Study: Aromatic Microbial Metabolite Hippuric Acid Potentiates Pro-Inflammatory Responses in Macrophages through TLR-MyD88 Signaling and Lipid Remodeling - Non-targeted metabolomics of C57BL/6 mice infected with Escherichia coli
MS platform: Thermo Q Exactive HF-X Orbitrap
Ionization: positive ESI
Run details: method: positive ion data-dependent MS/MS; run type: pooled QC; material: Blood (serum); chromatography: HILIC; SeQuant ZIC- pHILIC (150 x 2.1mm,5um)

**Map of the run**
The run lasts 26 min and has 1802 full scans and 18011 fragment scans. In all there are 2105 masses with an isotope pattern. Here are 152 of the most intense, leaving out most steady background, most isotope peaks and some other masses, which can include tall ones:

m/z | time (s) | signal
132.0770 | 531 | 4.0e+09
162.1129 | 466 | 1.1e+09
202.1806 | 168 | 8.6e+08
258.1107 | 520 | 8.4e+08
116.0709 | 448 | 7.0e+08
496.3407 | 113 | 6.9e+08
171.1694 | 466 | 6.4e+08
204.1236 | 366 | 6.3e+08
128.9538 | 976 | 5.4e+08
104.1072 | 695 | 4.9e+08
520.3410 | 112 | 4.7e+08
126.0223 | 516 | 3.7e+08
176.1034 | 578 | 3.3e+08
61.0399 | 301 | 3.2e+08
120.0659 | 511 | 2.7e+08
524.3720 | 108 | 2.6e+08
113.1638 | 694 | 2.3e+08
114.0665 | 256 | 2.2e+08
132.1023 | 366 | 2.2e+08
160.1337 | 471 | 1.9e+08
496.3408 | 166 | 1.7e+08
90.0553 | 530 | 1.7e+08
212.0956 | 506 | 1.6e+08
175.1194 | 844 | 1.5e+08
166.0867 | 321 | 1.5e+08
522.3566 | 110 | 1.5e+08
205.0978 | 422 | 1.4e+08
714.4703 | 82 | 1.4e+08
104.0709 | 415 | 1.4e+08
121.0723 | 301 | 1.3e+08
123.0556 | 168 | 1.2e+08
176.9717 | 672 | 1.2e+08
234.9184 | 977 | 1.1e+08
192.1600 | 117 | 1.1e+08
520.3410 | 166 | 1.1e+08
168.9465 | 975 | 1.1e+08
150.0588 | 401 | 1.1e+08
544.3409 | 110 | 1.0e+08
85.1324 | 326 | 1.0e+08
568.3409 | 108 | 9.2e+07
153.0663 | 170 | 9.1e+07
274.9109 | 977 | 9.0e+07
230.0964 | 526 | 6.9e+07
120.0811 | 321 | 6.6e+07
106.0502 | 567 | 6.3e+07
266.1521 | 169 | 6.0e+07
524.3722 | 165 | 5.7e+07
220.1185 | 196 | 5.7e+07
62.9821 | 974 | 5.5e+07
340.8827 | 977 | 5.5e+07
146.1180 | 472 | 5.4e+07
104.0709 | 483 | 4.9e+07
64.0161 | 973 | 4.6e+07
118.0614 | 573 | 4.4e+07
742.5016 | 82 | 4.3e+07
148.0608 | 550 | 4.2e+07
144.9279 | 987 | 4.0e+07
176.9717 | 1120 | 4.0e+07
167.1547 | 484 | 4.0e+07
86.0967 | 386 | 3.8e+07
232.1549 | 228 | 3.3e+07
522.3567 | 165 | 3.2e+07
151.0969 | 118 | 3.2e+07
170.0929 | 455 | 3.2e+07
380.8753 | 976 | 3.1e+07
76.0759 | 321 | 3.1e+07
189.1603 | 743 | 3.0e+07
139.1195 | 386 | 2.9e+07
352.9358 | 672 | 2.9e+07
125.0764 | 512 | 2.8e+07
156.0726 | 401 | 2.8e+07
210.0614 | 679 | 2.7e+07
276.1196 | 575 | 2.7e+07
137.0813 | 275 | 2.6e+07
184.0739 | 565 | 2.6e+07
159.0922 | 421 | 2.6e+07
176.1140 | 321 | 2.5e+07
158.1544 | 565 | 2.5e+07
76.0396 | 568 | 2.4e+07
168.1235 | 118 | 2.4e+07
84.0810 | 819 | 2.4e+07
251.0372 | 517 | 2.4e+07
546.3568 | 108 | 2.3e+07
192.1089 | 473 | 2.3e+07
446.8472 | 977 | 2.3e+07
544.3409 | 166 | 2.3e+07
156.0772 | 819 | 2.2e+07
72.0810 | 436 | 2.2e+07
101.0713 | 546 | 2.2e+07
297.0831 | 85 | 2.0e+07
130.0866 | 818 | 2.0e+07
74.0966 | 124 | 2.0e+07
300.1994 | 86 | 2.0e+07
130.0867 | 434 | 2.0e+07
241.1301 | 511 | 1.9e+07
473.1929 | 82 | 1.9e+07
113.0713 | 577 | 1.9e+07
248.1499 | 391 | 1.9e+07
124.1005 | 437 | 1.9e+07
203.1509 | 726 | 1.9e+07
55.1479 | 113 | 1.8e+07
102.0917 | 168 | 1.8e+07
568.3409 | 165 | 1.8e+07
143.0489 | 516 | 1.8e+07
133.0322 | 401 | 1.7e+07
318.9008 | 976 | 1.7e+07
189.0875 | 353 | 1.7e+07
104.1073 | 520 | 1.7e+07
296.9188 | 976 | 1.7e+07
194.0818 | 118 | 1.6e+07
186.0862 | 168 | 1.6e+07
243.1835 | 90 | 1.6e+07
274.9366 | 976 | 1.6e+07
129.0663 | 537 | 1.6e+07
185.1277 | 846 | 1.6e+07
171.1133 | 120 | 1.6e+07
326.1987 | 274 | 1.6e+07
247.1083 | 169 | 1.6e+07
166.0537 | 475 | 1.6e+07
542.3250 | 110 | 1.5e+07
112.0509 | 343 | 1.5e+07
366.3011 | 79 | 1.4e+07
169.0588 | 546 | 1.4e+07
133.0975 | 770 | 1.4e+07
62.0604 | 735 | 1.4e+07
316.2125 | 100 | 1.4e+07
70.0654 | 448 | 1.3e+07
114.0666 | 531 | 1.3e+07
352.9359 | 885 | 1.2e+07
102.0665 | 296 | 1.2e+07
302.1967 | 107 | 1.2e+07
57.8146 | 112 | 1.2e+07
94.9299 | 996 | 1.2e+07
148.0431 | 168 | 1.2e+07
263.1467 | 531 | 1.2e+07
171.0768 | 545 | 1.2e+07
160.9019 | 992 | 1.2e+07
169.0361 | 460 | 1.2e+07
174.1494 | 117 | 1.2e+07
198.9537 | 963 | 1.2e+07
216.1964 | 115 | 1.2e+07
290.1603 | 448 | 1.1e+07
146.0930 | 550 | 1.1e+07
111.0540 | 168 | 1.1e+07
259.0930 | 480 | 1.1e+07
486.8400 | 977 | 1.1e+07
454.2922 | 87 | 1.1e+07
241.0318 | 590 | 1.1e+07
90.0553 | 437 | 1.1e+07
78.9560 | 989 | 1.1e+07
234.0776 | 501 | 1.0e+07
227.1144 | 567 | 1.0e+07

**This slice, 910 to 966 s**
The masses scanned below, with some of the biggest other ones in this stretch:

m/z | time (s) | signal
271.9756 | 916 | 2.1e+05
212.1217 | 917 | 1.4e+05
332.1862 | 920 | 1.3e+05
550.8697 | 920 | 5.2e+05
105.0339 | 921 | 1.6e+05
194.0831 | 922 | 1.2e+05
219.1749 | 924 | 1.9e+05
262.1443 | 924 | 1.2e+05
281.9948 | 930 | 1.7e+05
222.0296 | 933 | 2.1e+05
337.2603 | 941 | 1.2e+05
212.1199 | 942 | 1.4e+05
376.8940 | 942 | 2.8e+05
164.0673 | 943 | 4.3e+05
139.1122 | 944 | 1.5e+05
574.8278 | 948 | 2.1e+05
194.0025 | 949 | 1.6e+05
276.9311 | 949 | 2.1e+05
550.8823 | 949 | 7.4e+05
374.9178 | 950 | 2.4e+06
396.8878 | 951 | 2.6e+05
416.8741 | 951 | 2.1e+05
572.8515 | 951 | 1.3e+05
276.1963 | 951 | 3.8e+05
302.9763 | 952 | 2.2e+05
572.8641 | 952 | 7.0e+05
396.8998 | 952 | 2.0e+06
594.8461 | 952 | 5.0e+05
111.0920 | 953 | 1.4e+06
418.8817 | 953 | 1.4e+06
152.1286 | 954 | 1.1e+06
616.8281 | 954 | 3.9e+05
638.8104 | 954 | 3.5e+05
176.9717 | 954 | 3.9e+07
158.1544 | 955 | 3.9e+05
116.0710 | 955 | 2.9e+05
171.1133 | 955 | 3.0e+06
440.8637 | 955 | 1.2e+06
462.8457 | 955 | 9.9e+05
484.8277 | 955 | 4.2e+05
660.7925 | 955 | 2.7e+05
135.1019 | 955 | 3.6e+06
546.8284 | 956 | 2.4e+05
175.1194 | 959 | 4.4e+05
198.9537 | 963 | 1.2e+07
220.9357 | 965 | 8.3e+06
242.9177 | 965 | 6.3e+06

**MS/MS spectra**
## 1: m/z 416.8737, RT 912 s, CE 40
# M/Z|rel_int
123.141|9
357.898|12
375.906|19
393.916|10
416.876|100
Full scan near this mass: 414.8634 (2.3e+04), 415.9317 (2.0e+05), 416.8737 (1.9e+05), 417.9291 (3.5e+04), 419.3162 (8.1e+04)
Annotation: Reads as inorganic or metal-containing ion.

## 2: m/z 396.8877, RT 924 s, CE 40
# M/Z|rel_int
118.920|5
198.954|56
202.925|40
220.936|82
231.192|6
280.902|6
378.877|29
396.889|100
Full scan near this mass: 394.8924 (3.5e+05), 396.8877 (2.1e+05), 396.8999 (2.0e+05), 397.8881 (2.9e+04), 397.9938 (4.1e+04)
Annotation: Reads as inorganic or metal-containing ion.

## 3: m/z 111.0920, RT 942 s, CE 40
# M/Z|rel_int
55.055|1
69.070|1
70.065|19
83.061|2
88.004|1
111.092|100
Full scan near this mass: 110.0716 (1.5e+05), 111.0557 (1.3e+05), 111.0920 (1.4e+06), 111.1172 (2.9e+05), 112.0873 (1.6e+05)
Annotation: The ion is C6H11N2+.

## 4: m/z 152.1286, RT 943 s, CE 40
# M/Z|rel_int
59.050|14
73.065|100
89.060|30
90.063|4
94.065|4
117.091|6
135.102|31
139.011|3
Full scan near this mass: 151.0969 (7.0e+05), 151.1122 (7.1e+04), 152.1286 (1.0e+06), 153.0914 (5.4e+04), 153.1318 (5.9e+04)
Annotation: Likely formula C6H14O3 ([M+NH4]+, ion C6H18NO3+). Likely class: Organooxygen compounds.
Chance of each structure for C6H14O3 [M+NH4]+:
0.60 2-(2-Ethoxyethoxy)ethanol, CCOCCOCCO
0.40 something else

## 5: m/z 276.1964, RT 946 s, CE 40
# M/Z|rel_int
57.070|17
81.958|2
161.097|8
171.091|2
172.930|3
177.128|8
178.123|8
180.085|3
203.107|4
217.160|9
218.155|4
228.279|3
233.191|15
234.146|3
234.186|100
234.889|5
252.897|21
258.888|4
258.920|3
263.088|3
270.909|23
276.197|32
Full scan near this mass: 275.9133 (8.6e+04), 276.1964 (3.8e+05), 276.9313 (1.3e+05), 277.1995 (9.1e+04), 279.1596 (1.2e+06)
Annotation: The ion is C17H26NO2+.
Chance of each structure for C17H25NO2 [M+H]+:
0.10 CC(C)(C)c1cc(C2CC(=O)N2)cc(C(C)(C)C)c1O (in silico)
0.03 3-(3,5-ditert-butyl-2-hydroxyphenyl)prop-2-enamide, CC(C)(C)c1cc(C=CC(N)=O)c(O)c(C(C)(C)C)c1
0.87 something else

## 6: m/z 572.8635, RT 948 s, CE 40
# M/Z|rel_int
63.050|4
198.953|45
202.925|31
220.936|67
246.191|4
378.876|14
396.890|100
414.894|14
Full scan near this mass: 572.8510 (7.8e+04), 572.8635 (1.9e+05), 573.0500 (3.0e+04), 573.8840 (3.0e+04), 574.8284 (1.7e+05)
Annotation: Reads as inorganic or metal-containing ion.

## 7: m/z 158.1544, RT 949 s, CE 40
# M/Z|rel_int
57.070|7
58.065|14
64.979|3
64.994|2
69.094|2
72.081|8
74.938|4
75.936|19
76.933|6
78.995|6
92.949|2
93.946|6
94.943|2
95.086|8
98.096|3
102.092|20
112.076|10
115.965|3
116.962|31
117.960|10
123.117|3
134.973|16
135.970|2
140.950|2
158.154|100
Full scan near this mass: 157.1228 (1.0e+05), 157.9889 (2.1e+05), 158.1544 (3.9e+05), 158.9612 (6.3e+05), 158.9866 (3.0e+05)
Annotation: Losses from the precursor: C4H8 to 102.092. Best ion formula, uncertain: C9H20NO+. The spectrum may be mixed.

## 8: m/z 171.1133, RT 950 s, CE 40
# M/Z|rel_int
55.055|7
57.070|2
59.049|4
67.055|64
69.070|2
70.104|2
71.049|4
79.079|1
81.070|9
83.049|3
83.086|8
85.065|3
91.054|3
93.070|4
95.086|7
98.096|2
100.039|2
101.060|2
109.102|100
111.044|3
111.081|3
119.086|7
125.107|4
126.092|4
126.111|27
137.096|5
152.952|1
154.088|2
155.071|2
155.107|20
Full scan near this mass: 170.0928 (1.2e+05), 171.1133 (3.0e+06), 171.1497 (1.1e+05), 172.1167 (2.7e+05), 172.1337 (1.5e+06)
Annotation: The ion is C8H15N2O2+.

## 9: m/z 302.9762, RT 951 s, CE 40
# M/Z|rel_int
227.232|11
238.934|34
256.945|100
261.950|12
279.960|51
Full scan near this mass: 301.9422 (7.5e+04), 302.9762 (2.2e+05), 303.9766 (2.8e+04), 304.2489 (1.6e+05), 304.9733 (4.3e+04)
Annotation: Reads as inorganic or metal-containing ion.

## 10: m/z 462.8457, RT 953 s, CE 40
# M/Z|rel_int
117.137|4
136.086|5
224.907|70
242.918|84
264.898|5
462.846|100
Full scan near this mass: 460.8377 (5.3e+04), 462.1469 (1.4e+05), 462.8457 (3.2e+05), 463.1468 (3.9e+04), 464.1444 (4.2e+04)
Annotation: Reads as inorganic or metal-containing ion.

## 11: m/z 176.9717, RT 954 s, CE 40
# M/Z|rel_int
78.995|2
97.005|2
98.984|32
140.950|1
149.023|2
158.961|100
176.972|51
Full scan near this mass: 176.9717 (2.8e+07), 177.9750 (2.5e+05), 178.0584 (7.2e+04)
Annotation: Losses from the precursor: H2O to 158.961. [M+H]+ of CH6O6P2; best candidate, uncertain: Medronic acid, O=P(O)(O)CP(=O)(O)O.
Chance of each structure for CH6O6P2 [M+H]+:
0.54 Medronic acid, O=P(O)(O)CP(=O)(O)O
0.46 something else

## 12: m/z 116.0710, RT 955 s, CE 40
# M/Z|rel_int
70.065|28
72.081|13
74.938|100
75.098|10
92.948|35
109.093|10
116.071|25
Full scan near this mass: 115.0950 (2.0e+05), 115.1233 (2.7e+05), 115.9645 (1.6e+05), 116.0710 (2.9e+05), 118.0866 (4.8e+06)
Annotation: The ion is C5H10NO2+. Possibly formed in the source. Much of the strong signal is not assigned to this ion. The spectrum may be mixed.

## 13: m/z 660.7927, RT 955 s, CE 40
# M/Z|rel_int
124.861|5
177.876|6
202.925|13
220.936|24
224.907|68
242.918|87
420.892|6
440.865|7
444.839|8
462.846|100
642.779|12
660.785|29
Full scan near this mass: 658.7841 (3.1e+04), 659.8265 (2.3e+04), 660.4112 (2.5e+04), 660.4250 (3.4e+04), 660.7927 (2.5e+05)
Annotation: Reads as inorganic or metal-containing ion.

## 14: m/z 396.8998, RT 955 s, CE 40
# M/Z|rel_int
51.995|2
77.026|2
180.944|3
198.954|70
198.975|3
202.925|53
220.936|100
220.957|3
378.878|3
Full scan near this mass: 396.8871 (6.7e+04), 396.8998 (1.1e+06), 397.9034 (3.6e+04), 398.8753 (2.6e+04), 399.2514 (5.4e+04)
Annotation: Reads as inorganic or metal-containing ion.

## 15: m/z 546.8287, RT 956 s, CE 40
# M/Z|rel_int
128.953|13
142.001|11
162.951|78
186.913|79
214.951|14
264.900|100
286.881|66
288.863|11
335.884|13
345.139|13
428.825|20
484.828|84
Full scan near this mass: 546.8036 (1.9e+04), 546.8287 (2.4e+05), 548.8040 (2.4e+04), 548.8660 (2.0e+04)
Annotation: Reads as inorganic or metal-containing ion.

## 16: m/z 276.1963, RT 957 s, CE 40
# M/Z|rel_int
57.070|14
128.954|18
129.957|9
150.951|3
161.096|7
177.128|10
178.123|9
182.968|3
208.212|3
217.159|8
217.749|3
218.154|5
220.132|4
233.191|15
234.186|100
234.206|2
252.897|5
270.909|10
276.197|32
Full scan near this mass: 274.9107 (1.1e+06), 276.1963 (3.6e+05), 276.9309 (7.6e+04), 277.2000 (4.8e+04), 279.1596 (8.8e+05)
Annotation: The ion is C17H26NO2+.
Chance of each structure for C17H25NO2 [M+H]+:
0.10 CC(C)(C)c1cc(C2CC(=O)N2)cc(C(C)(C)C)c1O (in silico)
0.03 3-(3,5-ditert-butyl-2-hydroxyphenyl)prop-2-enamide, CC(C)(C)c1cc(C=CC(N)=O)c(O)c(C(C)(C)C)c1
0.87 something else

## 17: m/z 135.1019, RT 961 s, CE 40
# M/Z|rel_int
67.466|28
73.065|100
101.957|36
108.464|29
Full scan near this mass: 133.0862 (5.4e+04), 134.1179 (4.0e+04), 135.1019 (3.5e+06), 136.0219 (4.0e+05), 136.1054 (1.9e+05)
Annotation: The ion is C6H15O3+. A better scan would help confirm this.
Chance of each structure for C6H14O3 [M+H]+:
0.31 2-(2-Ethoxyethoxy)ethanol, CCOCCOCCO
0.04 1-methoxy-2-(methoxymethoxy)propane, COCOC(C)COC
0.65 something else

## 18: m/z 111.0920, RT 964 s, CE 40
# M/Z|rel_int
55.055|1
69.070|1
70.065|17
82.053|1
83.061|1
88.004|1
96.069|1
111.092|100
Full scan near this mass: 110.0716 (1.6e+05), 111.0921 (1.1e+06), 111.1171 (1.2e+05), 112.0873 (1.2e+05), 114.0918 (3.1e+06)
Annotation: The ion is C6H11N2+.

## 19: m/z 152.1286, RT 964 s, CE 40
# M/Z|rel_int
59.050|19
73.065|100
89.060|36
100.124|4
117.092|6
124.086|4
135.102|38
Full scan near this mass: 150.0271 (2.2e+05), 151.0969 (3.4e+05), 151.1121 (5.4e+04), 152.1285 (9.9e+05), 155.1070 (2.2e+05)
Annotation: Likely formula C6H14O3 ([M+NH4]+, ion C6H18NO3+).
Chance of each structure for C6H14O3 [M+NH4]+:
0.60 2-(2-Ethoxyethoxy)ethanol, CCOCCOCCO
0.40 something else

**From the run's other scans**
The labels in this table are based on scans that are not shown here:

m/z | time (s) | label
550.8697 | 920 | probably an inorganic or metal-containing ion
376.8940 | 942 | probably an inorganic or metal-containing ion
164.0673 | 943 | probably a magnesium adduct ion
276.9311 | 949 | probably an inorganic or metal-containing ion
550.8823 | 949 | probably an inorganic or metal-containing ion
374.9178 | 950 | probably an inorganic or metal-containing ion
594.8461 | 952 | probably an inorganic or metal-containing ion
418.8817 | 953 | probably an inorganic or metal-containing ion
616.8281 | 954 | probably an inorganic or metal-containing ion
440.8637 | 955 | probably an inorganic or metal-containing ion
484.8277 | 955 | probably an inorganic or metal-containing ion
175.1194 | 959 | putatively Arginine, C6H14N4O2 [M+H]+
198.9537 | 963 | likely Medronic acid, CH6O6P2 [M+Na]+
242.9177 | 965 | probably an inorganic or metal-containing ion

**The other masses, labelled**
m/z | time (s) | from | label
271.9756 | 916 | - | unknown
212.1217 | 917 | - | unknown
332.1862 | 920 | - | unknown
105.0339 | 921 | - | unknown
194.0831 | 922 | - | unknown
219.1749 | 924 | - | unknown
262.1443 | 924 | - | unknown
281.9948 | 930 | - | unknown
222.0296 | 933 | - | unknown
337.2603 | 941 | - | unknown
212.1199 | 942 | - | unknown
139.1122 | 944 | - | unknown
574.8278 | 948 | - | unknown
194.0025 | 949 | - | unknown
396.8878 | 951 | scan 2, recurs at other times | probably an inorganic or metal-containing ion (perhaps background, or a peak's tail)
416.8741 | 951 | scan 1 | probably an inorganic or metal-containing ion
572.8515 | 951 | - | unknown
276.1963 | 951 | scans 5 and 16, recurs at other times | C17H26NO2+ (perhaps background, or a peak's tail)
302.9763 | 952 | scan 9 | probably an inorganic or metal-containing ion
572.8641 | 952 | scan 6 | probably an inorganic or metal-containing ion
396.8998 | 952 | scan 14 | probably an inorganic or metal-containing ion
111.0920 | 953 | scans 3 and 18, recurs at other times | C6H11N2+ (perhaps background, or a peak's tail)
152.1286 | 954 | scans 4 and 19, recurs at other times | probably C6H14O3 [M+NH4]+ (perhaps background, or a peak's tail)
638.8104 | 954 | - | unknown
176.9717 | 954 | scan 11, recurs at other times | tentatively Medronic acid, CH6O6P2 [M+H]+ (perhaps background, or a peak's tail)
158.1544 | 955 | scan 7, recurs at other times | tentatively C9H20NO+ (the spectrum may be mixed) (perhaps background, or a peak's tail)
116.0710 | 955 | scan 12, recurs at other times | probably C5H10NO2+ (the spectrum may be mixed) (perhaps background, or a peak's tail)
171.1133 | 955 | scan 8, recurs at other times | probably C8H15N2O2+ (perhaps background, or a peak's tail)
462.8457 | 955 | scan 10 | probably an inorganic or metal-containing ion
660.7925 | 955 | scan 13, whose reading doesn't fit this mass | unknown
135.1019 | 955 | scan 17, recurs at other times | probably C6H15O3+ (perhaps background, or a peak's tail)
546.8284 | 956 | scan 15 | probably an inorganic or metal-containing ion
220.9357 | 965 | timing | probably [M+2Na-H]+ of the molecule that gives 198.9537 (likely Medronic acid)

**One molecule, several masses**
- At 963 s, 2 masses probably come from one molecule, likely Medronic acid (CH6O6P2): 198.9537 [M+Na]+ and 220.9357 [M+2Na-H]+.